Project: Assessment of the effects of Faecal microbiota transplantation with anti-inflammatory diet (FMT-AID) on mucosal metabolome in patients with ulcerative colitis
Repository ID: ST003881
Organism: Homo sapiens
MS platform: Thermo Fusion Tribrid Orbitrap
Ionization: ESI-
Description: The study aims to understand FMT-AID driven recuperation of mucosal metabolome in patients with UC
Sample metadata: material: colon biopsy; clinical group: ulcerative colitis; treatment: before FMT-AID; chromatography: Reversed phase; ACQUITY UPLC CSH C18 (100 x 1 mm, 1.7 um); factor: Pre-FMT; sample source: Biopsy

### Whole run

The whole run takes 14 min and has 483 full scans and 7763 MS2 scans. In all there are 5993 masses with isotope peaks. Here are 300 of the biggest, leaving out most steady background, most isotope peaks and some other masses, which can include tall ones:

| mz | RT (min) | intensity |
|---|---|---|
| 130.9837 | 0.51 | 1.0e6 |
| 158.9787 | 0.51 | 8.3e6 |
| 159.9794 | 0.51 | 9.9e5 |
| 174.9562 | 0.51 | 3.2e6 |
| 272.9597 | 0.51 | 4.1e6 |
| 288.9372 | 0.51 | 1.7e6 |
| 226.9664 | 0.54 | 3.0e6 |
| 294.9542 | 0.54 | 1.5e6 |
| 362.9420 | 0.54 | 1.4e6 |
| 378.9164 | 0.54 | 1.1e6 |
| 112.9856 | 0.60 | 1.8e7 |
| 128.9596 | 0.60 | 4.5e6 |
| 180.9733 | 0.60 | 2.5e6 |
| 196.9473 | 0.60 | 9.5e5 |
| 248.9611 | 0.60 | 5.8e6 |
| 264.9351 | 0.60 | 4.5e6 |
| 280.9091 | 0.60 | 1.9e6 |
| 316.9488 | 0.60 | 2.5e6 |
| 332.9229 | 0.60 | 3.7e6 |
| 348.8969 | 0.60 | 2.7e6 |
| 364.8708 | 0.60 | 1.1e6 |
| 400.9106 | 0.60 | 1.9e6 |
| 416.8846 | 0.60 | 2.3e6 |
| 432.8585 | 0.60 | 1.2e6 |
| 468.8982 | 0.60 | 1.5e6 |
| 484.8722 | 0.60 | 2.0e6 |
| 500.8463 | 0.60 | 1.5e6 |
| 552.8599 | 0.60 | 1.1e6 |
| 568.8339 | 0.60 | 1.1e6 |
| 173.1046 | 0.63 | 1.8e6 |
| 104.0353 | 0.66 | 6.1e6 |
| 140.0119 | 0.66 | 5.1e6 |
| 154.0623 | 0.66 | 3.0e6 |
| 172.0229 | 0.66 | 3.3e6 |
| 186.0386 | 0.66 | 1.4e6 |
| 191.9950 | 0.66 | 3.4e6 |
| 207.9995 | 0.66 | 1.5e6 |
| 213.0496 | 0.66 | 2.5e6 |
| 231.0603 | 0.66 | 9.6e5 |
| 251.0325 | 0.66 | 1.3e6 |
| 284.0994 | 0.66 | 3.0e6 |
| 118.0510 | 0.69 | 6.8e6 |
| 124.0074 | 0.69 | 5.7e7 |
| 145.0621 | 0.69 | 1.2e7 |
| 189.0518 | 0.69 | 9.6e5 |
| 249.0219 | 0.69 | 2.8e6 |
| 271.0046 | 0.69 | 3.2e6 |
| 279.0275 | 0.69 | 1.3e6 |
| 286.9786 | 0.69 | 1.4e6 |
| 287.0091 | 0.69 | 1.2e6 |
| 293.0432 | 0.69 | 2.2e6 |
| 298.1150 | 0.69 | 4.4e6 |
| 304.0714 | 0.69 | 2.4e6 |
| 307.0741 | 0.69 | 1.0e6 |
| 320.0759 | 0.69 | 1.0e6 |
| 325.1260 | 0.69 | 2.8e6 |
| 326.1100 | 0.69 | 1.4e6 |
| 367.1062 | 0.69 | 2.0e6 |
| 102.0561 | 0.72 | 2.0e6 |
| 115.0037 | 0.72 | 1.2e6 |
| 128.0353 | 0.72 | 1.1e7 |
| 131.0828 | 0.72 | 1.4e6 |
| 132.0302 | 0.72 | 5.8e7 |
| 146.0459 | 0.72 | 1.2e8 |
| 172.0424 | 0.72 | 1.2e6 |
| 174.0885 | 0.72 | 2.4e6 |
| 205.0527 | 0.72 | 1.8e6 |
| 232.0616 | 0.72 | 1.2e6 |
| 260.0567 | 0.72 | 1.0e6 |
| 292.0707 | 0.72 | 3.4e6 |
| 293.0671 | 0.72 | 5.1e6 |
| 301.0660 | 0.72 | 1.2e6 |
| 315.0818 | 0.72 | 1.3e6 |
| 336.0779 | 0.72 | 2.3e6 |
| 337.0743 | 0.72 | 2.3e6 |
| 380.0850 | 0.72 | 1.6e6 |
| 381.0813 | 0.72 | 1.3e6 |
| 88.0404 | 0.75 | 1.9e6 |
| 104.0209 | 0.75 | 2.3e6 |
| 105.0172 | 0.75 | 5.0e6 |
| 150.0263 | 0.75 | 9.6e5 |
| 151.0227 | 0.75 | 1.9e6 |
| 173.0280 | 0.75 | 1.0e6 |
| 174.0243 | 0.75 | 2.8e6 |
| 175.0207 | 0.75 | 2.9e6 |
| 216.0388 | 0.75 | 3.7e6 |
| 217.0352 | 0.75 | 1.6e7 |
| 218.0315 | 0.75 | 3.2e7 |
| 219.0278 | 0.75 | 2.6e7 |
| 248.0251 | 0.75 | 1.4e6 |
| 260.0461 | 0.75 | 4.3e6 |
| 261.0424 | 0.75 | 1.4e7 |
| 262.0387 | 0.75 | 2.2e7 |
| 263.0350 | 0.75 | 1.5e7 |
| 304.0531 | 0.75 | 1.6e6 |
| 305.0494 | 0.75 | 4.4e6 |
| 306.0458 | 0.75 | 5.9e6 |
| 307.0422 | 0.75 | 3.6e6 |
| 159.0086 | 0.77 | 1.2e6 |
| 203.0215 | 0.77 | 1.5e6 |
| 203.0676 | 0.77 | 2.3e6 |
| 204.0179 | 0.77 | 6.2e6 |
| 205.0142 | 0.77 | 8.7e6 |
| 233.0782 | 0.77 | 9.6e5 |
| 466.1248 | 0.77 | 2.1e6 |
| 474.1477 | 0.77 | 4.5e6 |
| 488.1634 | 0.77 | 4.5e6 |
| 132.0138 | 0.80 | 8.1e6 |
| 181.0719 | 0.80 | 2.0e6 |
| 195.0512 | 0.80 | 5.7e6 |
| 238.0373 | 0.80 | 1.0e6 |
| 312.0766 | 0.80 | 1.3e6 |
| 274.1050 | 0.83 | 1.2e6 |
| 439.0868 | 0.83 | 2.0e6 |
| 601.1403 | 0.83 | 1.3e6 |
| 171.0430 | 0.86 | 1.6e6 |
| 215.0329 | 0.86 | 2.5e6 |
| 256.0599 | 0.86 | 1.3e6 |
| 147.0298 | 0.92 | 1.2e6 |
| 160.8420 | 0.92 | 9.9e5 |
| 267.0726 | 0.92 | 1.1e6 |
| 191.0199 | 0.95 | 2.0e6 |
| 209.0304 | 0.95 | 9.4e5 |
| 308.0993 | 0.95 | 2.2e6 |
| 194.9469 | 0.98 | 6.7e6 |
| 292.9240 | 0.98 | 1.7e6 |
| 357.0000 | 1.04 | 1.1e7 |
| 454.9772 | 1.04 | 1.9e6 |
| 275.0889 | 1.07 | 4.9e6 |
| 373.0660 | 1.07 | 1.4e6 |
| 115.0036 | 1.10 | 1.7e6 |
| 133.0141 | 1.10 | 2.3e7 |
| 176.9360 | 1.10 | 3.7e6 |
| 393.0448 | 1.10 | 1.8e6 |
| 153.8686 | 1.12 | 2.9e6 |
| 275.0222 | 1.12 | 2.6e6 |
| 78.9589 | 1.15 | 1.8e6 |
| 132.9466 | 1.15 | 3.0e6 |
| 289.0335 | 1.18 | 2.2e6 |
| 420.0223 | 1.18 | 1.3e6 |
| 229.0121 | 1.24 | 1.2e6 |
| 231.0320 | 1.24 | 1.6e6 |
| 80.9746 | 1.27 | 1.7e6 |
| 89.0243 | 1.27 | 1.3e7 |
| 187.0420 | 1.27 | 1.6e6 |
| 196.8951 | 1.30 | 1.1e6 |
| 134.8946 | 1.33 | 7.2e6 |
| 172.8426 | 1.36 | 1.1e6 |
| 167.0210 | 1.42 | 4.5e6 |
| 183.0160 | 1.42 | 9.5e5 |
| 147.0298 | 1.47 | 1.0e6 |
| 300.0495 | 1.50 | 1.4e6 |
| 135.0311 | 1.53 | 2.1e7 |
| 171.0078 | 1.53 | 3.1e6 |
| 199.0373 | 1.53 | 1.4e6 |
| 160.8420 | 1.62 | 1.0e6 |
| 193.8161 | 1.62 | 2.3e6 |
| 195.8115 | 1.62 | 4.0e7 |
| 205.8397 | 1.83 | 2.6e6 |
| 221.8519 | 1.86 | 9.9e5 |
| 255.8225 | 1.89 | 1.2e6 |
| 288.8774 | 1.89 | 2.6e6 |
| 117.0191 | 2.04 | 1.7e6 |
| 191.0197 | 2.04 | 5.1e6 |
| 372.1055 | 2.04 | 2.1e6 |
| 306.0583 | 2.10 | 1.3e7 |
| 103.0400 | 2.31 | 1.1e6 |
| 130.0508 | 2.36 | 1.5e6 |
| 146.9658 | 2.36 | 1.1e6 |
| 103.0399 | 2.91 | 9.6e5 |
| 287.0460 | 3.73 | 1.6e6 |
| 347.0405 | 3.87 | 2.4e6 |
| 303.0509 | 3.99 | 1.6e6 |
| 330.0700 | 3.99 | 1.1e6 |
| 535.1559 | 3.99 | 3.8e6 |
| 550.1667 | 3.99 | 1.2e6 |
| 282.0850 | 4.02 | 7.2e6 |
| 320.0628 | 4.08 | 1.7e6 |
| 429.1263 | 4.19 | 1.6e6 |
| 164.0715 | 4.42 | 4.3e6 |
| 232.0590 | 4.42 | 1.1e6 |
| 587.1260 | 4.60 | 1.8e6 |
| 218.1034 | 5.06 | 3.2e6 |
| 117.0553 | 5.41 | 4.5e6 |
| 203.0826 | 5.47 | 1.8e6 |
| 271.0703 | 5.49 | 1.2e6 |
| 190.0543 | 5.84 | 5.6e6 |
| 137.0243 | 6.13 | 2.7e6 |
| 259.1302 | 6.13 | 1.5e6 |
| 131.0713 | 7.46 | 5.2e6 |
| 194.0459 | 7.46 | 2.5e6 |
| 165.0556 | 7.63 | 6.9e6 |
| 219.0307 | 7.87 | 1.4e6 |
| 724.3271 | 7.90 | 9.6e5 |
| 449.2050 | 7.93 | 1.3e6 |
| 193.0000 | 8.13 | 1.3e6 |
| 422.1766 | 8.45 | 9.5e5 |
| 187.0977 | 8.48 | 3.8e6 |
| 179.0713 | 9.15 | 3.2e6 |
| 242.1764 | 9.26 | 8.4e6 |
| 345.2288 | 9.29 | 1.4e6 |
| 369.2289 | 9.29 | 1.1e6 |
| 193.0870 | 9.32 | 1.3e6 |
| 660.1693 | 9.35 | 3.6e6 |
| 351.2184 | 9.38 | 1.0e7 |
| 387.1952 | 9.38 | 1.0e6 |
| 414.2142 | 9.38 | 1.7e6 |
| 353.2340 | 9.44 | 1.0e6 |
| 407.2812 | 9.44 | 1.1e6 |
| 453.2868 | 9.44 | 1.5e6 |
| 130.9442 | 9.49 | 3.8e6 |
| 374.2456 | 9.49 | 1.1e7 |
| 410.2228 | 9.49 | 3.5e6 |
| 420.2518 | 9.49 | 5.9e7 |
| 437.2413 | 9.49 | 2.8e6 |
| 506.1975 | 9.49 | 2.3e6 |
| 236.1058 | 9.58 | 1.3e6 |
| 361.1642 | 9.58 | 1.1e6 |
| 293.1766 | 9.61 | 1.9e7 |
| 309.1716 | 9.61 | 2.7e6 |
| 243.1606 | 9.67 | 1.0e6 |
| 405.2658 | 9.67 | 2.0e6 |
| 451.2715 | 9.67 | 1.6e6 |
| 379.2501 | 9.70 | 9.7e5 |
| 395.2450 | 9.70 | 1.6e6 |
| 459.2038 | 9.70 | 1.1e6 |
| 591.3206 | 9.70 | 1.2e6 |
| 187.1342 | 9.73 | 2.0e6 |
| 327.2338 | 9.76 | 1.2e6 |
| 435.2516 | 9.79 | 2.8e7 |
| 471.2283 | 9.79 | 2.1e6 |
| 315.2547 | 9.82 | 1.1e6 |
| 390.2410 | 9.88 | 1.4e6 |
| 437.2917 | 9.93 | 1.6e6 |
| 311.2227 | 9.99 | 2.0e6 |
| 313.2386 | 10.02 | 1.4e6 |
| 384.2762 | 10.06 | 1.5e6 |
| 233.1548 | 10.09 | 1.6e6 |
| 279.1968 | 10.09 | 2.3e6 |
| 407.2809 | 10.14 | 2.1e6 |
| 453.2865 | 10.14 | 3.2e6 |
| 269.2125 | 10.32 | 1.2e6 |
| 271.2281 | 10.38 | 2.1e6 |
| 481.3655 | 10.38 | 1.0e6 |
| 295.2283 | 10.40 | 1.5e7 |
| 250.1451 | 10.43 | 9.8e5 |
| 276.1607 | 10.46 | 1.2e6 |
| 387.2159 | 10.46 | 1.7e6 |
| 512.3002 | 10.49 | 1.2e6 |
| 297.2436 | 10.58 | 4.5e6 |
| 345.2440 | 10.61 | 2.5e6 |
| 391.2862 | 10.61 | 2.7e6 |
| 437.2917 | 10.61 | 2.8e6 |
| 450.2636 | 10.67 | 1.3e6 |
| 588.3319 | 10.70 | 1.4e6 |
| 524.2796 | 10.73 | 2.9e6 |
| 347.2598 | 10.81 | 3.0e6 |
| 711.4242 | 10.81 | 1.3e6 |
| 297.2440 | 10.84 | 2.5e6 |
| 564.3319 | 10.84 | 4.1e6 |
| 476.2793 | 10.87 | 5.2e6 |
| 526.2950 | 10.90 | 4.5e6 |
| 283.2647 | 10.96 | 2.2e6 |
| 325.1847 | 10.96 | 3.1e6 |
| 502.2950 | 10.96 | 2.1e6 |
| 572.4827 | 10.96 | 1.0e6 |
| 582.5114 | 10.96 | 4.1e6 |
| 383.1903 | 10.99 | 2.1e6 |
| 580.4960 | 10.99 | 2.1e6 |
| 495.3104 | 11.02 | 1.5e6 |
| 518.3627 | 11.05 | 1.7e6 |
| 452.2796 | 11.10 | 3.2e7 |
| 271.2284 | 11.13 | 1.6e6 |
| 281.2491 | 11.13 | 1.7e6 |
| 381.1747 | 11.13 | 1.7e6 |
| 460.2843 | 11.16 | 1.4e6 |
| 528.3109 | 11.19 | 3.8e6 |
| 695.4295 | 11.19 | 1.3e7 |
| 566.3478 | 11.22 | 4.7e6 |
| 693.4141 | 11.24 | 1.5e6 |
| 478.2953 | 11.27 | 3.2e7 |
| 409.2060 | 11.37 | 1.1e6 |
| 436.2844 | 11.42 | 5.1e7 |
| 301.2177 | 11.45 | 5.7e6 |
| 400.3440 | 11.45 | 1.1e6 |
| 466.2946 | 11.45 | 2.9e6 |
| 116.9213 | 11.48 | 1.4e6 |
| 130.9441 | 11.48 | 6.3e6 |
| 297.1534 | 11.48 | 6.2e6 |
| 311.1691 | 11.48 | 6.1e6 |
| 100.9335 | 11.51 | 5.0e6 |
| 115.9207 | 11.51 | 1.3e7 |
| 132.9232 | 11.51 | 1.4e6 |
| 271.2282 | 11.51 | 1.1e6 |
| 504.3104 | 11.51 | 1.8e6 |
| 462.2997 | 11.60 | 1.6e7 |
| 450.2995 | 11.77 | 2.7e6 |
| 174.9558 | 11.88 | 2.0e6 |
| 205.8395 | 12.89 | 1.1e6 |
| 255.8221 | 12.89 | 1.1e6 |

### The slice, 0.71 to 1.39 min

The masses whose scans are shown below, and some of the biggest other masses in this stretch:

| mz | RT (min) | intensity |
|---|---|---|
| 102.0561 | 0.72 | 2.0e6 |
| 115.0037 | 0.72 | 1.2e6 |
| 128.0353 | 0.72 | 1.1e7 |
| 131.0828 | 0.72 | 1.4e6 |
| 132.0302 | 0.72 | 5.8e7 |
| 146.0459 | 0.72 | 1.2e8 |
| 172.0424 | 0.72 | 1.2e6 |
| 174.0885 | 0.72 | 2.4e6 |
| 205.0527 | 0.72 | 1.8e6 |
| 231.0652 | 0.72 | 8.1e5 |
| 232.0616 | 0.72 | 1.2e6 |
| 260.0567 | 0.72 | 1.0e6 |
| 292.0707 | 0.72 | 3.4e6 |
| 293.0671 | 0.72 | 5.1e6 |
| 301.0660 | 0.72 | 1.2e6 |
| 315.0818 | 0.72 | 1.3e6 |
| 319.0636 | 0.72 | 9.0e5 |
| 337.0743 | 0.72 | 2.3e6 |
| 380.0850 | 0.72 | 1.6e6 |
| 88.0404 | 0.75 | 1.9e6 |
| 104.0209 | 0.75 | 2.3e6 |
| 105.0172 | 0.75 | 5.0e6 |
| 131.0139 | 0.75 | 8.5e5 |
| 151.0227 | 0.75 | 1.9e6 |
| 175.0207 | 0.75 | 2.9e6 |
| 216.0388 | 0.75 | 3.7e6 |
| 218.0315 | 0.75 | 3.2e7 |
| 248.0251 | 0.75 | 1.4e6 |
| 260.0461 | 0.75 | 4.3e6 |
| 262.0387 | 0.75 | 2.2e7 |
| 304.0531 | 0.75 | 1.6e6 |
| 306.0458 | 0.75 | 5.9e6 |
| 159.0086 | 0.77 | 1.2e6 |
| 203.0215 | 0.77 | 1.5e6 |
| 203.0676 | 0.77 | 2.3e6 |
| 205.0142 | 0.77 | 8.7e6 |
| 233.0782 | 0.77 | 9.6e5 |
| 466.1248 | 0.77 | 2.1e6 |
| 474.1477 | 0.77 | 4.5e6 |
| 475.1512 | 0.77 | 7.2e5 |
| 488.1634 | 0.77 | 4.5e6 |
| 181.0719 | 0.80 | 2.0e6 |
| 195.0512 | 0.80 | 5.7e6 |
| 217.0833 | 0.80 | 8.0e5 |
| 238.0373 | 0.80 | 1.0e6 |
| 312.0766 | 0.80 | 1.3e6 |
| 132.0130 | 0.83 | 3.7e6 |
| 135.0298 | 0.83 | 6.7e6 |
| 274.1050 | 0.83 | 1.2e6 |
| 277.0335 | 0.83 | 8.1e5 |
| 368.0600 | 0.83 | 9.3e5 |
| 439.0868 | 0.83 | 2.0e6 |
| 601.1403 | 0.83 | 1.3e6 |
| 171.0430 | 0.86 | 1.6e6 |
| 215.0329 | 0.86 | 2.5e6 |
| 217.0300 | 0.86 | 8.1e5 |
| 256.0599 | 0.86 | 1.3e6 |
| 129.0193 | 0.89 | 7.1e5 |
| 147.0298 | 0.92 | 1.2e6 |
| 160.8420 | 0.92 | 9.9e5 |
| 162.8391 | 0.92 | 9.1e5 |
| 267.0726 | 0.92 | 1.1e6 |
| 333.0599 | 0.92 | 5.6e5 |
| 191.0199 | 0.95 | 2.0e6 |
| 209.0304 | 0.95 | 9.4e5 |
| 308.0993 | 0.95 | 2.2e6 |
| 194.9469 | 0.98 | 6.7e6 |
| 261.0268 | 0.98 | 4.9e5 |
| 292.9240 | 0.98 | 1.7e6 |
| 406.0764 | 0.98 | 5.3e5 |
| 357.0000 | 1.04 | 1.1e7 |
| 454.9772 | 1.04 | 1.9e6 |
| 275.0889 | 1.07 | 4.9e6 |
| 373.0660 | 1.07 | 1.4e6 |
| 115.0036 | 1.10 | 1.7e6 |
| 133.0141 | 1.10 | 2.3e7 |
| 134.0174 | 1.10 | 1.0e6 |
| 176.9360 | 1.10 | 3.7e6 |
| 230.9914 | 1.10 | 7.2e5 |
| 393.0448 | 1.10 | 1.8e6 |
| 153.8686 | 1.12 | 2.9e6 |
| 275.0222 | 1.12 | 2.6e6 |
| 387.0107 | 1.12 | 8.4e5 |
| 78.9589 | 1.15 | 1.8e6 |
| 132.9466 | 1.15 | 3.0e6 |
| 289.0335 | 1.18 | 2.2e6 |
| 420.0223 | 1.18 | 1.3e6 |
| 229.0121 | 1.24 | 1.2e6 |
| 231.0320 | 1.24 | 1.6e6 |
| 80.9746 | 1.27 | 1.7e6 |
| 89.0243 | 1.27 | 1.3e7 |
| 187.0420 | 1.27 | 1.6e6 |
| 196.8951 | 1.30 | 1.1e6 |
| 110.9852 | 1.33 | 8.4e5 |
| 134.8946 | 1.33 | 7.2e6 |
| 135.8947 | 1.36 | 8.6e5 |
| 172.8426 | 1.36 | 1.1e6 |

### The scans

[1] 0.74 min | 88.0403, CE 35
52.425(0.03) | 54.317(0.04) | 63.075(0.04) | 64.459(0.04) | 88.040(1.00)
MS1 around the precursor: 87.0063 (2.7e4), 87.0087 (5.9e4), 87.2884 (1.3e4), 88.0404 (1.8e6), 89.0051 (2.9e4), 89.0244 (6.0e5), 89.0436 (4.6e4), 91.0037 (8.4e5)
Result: Best ion formula, uncertain: C3H6NO2-. May be an in-source fragment.

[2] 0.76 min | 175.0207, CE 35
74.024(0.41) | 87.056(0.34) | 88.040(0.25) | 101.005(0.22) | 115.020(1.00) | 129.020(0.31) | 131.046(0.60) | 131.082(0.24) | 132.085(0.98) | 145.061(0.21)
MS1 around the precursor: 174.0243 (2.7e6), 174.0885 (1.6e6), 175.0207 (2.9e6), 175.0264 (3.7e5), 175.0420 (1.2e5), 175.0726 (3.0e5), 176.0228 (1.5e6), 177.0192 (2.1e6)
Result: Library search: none. No formula scored well.

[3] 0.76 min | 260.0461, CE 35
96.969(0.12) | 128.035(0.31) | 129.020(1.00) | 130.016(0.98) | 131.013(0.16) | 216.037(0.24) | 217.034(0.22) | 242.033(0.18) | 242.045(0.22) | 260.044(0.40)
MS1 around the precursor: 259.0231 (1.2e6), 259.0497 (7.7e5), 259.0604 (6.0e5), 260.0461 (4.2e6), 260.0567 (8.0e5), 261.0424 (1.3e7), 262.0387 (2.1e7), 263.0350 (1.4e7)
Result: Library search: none. No formula scored well. Precursor loses H2O to 242.033.

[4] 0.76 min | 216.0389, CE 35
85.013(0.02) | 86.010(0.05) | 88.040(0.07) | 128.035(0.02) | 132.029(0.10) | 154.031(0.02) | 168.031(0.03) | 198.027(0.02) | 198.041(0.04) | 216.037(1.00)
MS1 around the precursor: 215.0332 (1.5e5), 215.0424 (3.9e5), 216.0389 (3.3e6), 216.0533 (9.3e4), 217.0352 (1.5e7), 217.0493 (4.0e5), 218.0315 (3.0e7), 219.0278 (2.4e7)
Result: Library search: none. No formula scored well. Precursor loses H2O to 198.027.

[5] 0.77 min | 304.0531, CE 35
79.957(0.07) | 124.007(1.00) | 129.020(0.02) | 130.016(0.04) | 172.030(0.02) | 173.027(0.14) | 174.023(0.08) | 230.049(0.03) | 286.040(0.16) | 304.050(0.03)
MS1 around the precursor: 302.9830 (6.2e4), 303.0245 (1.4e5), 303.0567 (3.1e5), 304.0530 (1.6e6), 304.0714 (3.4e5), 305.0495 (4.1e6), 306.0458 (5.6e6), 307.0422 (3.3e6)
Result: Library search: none. Tentative formulas, best first: C11H15ClN3O3S- 0.34; C10H15N3O4PS- 0.11. Precursor loses H2O to 286.040.

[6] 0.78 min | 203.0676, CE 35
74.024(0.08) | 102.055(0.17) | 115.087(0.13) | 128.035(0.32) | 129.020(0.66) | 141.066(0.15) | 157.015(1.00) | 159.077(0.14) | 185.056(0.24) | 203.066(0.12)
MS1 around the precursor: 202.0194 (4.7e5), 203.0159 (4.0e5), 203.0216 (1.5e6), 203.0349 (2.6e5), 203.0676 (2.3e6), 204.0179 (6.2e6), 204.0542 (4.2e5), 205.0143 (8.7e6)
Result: The ion is C7H11N2O5-. A better scan would help confirm this.

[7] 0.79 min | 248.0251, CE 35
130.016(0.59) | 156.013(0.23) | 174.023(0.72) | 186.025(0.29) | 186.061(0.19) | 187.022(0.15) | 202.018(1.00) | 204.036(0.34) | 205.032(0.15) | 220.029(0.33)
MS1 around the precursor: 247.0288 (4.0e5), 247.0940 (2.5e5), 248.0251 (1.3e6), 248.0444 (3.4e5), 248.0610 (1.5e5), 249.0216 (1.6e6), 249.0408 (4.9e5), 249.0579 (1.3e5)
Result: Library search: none. No formula scored well. Precursor loses CO to 220.029, CH2O2 to 202.018, C2H2O3 to 174.023.

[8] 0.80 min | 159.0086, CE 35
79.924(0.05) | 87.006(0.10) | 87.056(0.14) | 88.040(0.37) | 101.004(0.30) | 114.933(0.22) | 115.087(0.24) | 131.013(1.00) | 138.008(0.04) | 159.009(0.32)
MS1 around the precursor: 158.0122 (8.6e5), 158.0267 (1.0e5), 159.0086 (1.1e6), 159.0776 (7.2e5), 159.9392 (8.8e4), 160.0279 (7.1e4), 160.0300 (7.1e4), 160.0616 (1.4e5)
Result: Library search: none. No formula scored well. Precursor loses CO to 131.013.

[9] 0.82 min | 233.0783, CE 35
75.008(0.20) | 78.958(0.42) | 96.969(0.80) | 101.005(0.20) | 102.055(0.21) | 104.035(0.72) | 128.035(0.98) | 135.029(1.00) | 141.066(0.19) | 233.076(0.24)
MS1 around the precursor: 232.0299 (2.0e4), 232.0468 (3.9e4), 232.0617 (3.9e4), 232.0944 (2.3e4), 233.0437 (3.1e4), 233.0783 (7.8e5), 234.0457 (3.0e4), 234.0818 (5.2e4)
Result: The ion is C8H13N2O6-.
Peaks:
  233.076 precursor
  141.066 C6H9N2O2- (loss of C2H4O4)
  135.029 C4H7O5- (loss of C4H6N2O)
  128.035 C5H6NO3-
  104.035 C3H6NO3-
  102.055 C4H8NO2-
  75.008 C2H3O3-

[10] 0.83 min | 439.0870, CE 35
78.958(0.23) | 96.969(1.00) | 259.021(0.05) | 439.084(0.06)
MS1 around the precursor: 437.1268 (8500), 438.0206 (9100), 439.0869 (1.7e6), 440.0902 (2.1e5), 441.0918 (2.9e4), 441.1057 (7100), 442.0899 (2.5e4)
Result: Ion C12H24O15P-, likely [M-H]- of C12H25O15P; structure open.
Peaks:
  439.084 precursor
  259.021 C6H12O9P-
  96.969 H2O4P-
  78.958 O3P-

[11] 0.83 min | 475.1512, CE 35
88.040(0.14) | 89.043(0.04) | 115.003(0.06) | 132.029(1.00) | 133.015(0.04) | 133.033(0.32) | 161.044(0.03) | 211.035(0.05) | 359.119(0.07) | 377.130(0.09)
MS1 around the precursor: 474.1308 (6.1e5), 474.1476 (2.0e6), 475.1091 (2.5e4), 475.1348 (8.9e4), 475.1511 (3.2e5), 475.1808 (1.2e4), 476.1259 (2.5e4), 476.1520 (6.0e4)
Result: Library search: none. Tentative formulas, best first: C18H27N4O9S- 0.19.

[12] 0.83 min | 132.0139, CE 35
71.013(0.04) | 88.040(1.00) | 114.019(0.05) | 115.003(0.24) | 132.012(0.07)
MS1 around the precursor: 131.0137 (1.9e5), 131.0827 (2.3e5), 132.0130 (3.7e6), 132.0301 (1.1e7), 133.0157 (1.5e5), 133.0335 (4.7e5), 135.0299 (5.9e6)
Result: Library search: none. No formula scored well. The spectrum may be mixed.

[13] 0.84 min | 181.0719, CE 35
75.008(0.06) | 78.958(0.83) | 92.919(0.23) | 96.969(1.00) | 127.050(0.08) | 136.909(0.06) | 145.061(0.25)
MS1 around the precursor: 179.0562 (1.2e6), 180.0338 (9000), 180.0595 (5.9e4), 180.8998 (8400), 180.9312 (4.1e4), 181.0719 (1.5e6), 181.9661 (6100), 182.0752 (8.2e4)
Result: Best ion formula, uncertain: C6H13O6-. A better scan would help confirm this. Much of the strong signal is not assigned to this ion.

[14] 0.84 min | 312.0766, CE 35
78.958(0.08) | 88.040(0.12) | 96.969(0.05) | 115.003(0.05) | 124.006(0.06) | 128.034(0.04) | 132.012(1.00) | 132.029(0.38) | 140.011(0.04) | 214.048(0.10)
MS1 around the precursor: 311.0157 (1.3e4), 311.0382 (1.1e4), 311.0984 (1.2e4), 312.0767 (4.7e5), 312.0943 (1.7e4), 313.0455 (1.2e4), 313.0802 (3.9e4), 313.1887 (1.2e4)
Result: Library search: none. Tentative formulas, best first: C10H18NO8S- 0.50. Precursor loses C6H12O6 to 132.012.

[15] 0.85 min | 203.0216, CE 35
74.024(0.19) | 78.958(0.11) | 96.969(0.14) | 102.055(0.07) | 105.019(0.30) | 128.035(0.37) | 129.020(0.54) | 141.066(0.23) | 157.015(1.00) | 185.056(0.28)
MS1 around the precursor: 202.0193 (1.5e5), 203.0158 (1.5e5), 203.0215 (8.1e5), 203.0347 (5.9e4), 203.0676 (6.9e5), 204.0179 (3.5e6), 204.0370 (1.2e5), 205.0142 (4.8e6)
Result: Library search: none. No formula scored well. Precursor loses CH2O2 to 157.015, C2H2O3 to 129.020. The spectrum may be mixed.

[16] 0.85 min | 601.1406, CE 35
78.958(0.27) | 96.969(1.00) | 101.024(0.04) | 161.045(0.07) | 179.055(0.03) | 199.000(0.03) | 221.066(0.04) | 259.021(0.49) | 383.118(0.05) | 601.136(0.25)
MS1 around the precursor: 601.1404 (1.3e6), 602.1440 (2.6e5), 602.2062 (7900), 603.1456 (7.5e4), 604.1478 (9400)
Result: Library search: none. Tentative formulas, best first: C18H34O20P- 0.40.

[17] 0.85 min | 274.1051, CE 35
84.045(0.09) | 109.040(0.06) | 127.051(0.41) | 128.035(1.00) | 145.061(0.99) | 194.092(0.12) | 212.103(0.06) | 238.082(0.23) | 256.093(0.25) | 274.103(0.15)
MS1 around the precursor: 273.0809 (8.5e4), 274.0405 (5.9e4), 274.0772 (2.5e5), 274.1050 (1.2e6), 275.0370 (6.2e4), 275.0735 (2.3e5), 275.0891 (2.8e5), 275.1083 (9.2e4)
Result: The ion is C10H16N3O6-.
Peaks:
  274.103 precursor
  256.093 C10H14N3O5- (loss of H2O)
  238.082 C10H12N3O4- (loss of 2 H2O)
  212.103 C9H14N3O3- (loss of CH2O3)
  194.092 C9H12N3O2- (loss of CH4O4)
  145.061 C5H9N2O3-
  128.035 C5H6NO3-
  127.051 C5H7N2O2-
  109.040 C5H5N2O-
  84.045 C4H6NO-

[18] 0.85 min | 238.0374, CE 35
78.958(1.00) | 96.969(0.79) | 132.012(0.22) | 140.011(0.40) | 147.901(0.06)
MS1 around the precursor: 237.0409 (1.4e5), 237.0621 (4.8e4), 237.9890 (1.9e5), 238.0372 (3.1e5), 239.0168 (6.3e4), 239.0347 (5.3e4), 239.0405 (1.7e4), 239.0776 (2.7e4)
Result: Reads as inorganic or metal-containing ion.

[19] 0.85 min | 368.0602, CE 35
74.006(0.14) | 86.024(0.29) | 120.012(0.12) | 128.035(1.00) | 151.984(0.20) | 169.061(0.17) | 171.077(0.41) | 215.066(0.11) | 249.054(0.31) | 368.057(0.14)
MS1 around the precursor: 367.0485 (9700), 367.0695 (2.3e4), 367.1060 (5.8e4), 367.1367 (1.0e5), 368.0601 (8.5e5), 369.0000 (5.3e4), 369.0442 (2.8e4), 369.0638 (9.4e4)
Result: Tentatively NC(CCC(=O)NC(CSSCC(N)C(=O)O)C(=O)O)C(=O)O (C11H19N3O7S2, [M-H]-).
Peaks:
  368.057 precursor
  249.054 C8H13N2O5S-
  171.077 C7H11N2O3-
  169.061 C7H9N2O3-
  128.035 C5H6NO3-
  120.012 C3H6NO2S-
  86.024 C3H4NO2-
  74.006 C2H4NS-
Chance of each structure for C11H19N3O7S2 [M-H]-:
  NC(CCC(=O)NC(CSSCC(N)C(=O)O)C(=O)O)C(=O)O, p=0.63
  gamma-glutamylcystine, NC(CCC(=O)C(SSCC(N)C(=O)O)C(N)C(=O)O)C(=O)O, p=0.05
  not listed, p=0.32

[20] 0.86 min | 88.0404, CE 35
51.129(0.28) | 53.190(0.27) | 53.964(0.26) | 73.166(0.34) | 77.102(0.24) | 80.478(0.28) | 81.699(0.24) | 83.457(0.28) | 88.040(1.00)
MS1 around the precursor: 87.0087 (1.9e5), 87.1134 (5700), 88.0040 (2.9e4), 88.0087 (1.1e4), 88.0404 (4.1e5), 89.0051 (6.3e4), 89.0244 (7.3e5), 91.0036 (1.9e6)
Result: The ion is C3H6NO2-. May be an in-source fragment. Much of the strong signal is not assigned to this ion.

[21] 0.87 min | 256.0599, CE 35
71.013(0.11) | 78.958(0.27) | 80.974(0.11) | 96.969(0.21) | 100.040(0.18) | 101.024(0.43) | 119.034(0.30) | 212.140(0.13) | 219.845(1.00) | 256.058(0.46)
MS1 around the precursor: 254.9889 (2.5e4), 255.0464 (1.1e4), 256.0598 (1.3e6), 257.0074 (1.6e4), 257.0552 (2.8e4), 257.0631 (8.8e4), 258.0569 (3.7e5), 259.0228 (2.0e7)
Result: Best ion formula, uncertain: C8H15ClNO6-. A better scan would help confirm this.
Peaks:
  256.058 precursor
  119.034 C4H7O4-
  101.024 C4H5O3-
  100.040 C4H6NO2-
  96.969 CH2ClO3-
  80.974 CH2ClO2-
  78.958 CClO2-
  71.013 C3H3O2-

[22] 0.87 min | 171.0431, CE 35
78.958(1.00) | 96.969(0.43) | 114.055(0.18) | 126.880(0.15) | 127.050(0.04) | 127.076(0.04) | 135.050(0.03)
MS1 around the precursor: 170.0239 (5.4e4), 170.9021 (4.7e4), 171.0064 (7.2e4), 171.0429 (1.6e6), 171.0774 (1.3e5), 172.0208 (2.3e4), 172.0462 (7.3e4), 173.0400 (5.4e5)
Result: Reads as inorganic or metal-containing ion.

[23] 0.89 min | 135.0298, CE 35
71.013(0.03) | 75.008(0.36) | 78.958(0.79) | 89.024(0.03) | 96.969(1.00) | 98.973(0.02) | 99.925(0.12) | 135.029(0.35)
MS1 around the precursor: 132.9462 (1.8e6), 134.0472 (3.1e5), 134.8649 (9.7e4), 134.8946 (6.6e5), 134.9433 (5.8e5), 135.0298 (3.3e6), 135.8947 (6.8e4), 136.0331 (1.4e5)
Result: Best ion formula, uncertain: C4H7O5-. May be an in-source fragment. Much of the strong signal is not assigned to this ion.

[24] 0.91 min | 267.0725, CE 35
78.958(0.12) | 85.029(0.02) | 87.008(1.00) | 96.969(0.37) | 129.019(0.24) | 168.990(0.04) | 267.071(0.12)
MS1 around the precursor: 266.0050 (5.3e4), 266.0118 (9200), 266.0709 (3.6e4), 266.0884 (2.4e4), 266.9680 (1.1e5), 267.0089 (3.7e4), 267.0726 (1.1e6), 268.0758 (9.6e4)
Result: [M-H]- of C9H16O9, probably deamino-beta-neuraminic acid, O=C(O)C1(O)CC(O)C(O)C(C(O)C(O)CO)O1. Likely class: Organooxygen compounds.
Peaks:
  267.071 precursor
  129.019 C5H5O4-
  87.008 C3H3O3-
Chance of each structure for C9H16O9 [M-H]-:
  deamino-beta-neuraminic acid, O=C(O)C1(O)CC(O)C(O)C(C(O)C(O)CO)O1, p=0.75
  siaX, O=C(O)C(=O)CC(O)C(O)C(O)C(O)C(O)CO, p=0.03
  not listed, p=0.22

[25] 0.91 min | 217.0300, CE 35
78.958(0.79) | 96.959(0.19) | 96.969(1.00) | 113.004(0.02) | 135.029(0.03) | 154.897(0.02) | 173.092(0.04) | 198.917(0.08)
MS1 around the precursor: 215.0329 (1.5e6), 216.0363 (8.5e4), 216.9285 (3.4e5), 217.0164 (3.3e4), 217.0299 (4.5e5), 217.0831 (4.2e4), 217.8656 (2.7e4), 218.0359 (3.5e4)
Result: Tentatively 2-C-Methylerythritol 4-phosphate, CC(O)(CO)C(O)COP(=O)(O)O (C5H13O7P, [M-H]-). The selected precursor is its M+2 isotope peak. The spectrum may be mixed.

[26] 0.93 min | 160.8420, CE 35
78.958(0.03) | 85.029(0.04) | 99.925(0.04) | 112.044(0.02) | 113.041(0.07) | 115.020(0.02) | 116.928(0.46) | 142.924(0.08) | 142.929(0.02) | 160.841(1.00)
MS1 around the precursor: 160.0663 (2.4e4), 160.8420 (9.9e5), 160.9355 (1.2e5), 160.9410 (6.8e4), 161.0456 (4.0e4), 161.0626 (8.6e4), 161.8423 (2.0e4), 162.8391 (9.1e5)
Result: Reads as inorganic or metal-containing ion.

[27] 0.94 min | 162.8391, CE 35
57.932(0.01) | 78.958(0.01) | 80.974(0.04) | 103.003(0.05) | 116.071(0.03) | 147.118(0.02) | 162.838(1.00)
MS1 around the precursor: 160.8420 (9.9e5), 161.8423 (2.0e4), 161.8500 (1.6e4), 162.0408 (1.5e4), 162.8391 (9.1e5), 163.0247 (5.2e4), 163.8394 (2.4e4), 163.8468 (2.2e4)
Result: Reads as inorganic or metal-containing ion. A better scan would help confirm this.

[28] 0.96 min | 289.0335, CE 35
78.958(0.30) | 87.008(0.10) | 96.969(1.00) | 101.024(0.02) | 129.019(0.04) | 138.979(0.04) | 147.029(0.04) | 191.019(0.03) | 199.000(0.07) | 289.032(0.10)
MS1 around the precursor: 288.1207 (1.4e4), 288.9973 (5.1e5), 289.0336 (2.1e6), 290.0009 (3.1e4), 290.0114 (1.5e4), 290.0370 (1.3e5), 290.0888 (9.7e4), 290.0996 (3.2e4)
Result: The ion is C7H14O10P-.
Peaks:
  289.032 precursor
  199.000 C4H8O7P- (loss of C3H6O3)
  147.029 C5H7O5-
  96.969 H2O4P-
  87.008 C3H3O3-
  78.958 O3P-

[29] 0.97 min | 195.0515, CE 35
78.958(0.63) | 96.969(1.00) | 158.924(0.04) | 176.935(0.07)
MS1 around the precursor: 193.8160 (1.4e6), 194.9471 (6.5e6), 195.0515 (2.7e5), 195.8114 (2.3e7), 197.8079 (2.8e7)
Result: Best ion formula, uncertain: C6H11O7-. Much of the strong signal is not assigned to this ion. The spectrum may be mixed.

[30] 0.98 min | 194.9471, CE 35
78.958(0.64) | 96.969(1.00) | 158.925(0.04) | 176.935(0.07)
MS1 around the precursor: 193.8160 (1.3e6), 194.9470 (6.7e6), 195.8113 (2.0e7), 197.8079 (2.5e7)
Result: Reads as inorganic or metal-containing ion.

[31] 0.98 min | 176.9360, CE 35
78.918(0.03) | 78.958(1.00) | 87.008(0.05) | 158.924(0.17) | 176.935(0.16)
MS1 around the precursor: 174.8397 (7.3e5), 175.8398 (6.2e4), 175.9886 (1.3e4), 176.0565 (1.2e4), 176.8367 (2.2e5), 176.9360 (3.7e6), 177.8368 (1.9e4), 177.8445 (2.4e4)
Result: Reads as inorganic or metal-containing ion. A better scan would help confirm this.

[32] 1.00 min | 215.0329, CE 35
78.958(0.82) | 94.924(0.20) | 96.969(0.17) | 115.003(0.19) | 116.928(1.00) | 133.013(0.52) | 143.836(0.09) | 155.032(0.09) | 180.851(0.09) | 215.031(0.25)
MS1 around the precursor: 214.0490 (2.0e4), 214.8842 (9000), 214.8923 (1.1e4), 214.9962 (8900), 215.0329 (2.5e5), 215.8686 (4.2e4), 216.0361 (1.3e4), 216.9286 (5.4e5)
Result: The ion is C5H12O7P-.

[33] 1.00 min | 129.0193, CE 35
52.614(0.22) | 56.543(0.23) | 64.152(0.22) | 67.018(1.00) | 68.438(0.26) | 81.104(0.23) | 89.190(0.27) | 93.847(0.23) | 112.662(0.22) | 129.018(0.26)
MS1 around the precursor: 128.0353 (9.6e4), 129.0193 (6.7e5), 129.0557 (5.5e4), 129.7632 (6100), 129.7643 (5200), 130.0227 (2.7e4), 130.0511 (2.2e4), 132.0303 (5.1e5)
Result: Elutes with scan 24, which has this ion among its fragments, so it may be a piece formed before the scan. From this scan alone: The ion is C5H5O4-. A better scan would help confirm this. Much of the strong signal is not assigned to this ion.

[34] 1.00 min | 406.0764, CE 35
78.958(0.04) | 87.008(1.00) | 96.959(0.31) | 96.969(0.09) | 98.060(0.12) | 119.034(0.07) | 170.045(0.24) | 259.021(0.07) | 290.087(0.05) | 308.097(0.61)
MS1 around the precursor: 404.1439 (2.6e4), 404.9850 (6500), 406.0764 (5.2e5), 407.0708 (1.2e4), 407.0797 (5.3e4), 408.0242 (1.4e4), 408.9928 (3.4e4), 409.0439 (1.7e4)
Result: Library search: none. No formula scored well. Precursor loses H3PO4 to 308.097.

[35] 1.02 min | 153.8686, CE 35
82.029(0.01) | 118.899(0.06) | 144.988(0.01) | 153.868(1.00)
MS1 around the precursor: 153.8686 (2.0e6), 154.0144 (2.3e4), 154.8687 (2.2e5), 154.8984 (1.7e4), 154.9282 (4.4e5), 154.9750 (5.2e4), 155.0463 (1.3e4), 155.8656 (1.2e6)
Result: Reads as inorganic or metal-containing ion. A better scan would help confirm this.

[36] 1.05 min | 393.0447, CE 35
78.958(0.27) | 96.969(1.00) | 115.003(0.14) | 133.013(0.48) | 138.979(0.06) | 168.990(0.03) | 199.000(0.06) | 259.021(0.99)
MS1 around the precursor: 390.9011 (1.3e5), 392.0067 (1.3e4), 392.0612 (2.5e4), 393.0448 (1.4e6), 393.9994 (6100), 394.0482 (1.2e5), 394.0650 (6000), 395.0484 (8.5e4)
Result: The ion is C10H18O14P-.
Peaks:
  259.021 C6H12O9P-
  199.000 C4H8O7P-
  138.979 C2H4O5P-
  133.013 C4H5O5-
  115.003 C4H3O4-
  96.969 H2O4P-
  78.958 O3P-

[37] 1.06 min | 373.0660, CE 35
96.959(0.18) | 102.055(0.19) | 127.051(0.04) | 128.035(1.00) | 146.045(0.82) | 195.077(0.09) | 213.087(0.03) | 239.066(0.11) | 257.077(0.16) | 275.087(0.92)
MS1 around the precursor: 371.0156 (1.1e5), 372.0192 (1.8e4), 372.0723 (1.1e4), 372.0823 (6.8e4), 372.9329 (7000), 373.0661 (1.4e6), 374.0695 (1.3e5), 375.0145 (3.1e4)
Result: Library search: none. No formula scored well. Precursor loses H3PO4 to 275.087.

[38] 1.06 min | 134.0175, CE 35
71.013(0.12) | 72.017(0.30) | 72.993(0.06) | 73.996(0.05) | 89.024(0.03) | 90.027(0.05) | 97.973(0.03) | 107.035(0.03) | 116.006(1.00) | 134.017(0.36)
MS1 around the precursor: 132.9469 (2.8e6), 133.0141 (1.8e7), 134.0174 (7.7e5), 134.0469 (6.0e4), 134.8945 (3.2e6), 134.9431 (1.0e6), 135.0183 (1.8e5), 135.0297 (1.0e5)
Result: Best ion formula, uncertain: C4H5O5-. The selected precursor is its M+1 isotope peak.

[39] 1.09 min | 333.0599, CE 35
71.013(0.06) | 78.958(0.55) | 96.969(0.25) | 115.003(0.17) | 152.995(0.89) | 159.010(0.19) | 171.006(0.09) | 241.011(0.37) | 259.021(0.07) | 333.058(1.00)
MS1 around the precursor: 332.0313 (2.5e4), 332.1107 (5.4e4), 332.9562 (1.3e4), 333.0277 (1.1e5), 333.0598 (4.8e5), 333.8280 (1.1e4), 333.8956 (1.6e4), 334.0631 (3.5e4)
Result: Ion C9H18O11P-, likely [M-H]- of C9H19O11P; structure open.
Peaks:
  333.058 precursor
  259.021 C6H12O9P- (loss of C3H6O2)
  241.011 C6H10O8P- (loss of C3H8O3)
  171.006 C3H8O6P-
  152.995 C3H6O5P-
  115.003 C4H3O4-
  96.969 H2O4P-
  78.958 O3P-
  71.013 C3H3O2-
Chance of each structure for C9H19O11P [M-H]-:
  Glycerylphosphoinositol, O=P(O)(OCC(O)CO)OC1C(O)C(O)C(O)C(O)C1O, p=0.33
  O=P(O)(OC(CO)CO)OC1C(O)C(O)C(O)C(O)C1O (in silico), p=0.05
  not listed, p=0.62

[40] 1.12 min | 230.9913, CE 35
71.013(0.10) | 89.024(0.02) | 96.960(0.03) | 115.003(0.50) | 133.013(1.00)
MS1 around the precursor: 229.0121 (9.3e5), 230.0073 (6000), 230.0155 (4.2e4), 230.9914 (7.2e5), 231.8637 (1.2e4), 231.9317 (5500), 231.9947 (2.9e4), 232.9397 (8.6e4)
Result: Ion C4H8O9P-, likely [M-H]- of C4H9O9P; structure open.
Peaks:
  133.013 C4H5O5- (loss of H3PO4)
  115.003 C4H3O4-
  71.013 C3H3O2-

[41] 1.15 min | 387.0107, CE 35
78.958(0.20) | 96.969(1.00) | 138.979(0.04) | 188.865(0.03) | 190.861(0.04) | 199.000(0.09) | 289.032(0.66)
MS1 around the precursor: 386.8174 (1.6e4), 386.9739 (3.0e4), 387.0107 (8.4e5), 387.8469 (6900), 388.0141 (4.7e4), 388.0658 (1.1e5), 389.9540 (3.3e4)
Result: The ion is C7H17O14P2-. Another ion of the same compound would help confirm this.
Peaks:
  289.032 C7H14O10P- (loss of H3PO4)
  199.000 C4H8O7P-
  138.979 C2H4O5P-
  96.969 H2O4P-
  78.958 O3P-

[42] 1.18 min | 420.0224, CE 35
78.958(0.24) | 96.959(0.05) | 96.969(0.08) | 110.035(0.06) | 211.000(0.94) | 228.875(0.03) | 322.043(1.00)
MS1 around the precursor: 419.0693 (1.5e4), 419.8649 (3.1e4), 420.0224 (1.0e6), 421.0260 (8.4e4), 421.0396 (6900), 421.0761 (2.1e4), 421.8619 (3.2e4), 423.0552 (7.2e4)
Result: Formula only (level 4): C9H17N3O12P2, [M-H]-.
Peaks:
  322.043 C9H13N3O8P- (loss of H3PO4)
  211.000 C5H8O7P-
  110.035 C4H4N3O-
  96.969 H2O4P-
  78.958 O3P-

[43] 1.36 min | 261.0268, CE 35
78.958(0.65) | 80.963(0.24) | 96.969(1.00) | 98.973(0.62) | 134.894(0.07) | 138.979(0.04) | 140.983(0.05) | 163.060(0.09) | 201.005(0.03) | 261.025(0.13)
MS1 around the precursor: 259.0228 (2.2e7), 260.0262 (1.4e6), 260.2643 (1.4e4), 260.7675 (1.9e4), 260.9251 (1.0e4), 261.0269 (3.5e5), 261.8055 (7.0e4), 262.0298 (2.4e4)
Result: Reads as inorganic or metal-containing ion.

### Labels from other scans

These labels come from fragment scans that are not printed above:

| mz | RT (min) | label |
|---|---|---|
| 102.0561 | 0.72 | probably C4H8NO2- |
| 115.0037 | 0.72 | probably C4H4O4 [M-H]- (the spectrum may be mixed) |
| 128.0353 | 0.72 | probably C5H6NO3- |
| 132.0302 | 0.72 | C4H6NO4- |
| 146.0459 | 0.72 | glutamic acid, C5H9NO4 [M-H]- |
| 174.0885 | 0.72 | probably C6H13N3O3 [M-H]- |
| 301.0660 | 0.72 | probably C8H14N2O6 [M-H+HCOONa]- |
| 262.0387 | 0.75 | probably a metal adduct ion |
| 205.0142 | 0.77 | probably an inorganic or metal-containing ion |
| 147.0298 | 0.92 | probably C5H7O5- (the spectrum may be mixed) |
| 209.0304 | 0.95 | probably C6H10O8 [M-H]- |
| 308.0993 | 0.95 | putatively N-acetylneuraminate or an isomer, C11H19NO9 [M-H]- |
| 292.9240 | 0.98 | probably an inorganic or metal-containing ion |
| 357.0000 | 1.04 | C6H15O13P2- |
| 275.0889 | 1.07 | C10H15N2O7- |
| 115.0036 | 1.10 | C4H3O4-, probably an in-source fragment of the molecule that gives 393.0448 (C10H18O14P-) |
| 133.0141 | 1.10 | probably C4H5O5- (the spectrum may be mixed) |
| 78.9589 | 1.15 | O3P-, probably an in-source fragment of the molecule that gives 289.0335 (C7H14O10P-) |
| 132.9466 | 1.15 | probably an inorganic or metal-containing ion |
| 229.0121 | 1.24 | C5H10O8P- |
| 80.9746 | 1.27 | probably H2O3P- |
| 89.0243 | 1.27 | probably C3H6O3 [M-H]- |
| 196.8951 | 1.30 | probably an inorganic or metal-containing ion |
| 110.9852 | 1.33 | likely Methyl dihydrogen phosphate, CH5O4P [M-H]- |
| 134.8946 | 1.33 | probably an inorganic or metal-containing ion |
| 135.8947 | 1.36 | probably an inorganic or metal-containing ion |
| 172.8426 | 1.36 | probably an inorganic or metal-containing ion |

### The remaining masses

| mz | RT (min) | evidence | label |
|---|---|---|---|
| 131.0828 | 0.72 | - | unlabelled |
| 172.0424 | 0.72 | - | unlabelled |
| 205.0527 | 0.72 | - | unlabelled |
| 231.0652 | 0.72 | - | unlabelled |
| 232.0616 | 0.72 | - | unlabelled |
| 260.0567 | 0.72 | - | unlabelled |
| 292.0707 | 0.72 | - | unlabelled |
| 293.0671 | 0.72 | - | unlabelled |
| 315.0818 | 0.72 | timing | probably [2M+Na-2H]- of the molecule that gives 146.0459 (glutamic acid) |
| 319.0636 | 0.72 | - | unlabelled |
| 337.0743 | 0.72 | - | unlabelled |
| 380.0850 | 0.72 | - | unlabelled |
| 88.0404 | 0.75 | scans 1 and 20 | tentatively C3H6NO2- |
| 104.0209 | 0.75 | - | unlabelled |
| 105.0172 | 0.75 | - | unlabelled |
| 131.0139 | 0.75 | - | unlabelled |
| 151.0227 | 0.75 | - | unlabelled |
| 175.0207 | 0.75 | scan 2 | unlabelled |
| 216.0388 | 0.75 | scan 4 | unlabelled |
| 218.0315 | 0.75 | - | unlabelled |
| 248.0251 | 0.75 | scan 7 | unlabelled |
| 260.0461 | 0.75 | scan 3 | unlabelled |
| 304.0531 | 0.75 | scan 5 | unlabelled |
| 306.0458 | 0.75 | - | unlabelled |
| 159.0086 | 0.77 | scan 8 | unlabelled |
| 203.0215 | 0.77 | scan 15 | unlabelled |
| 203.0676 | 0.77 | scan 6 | probably C7H11N2O5- |
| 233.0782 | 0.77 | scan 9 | C8H13N2O6- |
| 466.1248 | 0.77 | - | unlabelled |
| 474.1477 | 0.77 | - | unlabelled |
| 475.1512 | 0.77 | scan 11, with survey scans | probably an isotope peak of 474.1477 |
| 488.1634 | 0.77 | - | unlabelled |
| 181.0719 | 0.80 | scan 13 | tentatively C6H13O6- (the spectrum may be mixed) |
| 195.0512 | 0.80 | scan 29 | tentatively C6H11O7- (the spectrum may be mixed) |
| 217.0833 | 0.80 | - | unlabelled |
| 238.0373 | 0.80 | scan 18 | probably an inorganic or metal-containing ion |
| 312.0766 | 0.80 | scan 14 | unlabelled |
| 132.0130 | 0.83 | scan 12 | unlabelled |
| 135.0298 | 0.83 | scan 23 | tentatively C4H7O5- (the spectrum may be mixed) |
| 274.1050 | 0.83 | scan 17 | C10H16N3O6- |
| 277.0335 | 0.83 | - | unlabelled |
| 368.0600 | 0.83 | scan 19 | tentatively NC(CCC(=O)NC(CSSCC(N)C(=O)O)C(=O)O)C(=O)O, C11H19N3O7S2 [M-H]- |
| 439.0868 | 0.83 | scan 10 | probably C12H25O15P [M-H]- |
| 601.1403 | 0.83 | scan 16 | unlabelled |
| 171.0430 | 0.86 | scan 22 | probably an inorganic or metal-containing ion |
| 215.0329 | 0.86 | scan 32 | probably C5H12O7P- |
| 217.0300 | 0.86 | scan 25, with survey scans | probably an isotope peak of 215.0329 |
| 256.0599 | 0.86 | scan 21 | tentatively C8H15ClNO6- |
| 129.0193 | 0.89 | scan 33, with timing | C5H5O4-, probably an in-source fragment of the molecule that gives 267.0726 (likely deamino-beta-neuraminic acid) |
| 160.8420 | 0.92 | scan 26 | probably an inorganic or metal-containing ion |
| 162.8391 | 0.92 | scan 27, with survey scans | probably an isotope peak of 160.8420 |
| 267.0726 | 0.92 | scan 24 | likely deamino-beta-neuraminic acid, C9H16O9 [M-H]- |
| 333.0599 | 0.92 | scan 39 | probably C9H19O11P [M-H]- |
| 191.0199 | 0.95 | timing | probably [M-H-H2O]- of the molecule that gives 209.0304 (C6H10O8) |
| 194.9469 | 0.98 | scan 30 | probably an inorganic or metal-containing ion |
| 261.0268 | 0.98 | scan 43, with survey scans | probably an isotope peak of 259.0228 |
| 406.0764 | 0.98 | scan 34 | unlabelled |
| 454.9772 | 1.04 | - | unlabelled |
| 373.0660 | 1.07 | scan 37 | unlabelled |
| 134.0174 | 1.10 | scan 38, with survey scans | probably an isotope peak of 133.0141 |
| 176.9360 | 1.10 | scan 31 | probably an inorganic or metal-containing ion |
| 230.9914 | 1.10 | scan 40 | probably C4H9O9P [M-H]- |
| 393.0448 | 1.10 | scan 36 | C10H18O14P- |
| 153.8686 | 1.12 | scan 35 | probably an inorganic or metal-containing ion |
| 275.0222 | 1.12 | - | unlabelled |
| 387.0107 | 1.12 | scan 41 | probably C7H17O14P2- |
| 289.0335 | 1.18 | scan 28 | C7H14O10P- |
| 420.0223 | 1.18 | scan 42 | probably C9H17N3O12P2 [M-H]- |
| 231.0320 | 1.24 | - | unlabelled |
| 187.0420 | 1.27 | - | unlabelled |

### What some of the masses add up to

- At 0.72 min, 2 masses probably come from one molecule, glutamic acid (C5H9NO4): 146.0459 [M-H]- and 315.0818 [2M+Na-2H]-.
- At 0.92 min, 2 masses probably come from one molecule, likely deamino-beta-neuraminic acid (C9H16O9): 267.0726 [M-H]- and 129.0193 fragment.
- At 0.95 min, 2 masses probably come from one molecule, C6H10O8: 209.0304 [M-H]- and 191.0199 [M-H-H2O]-.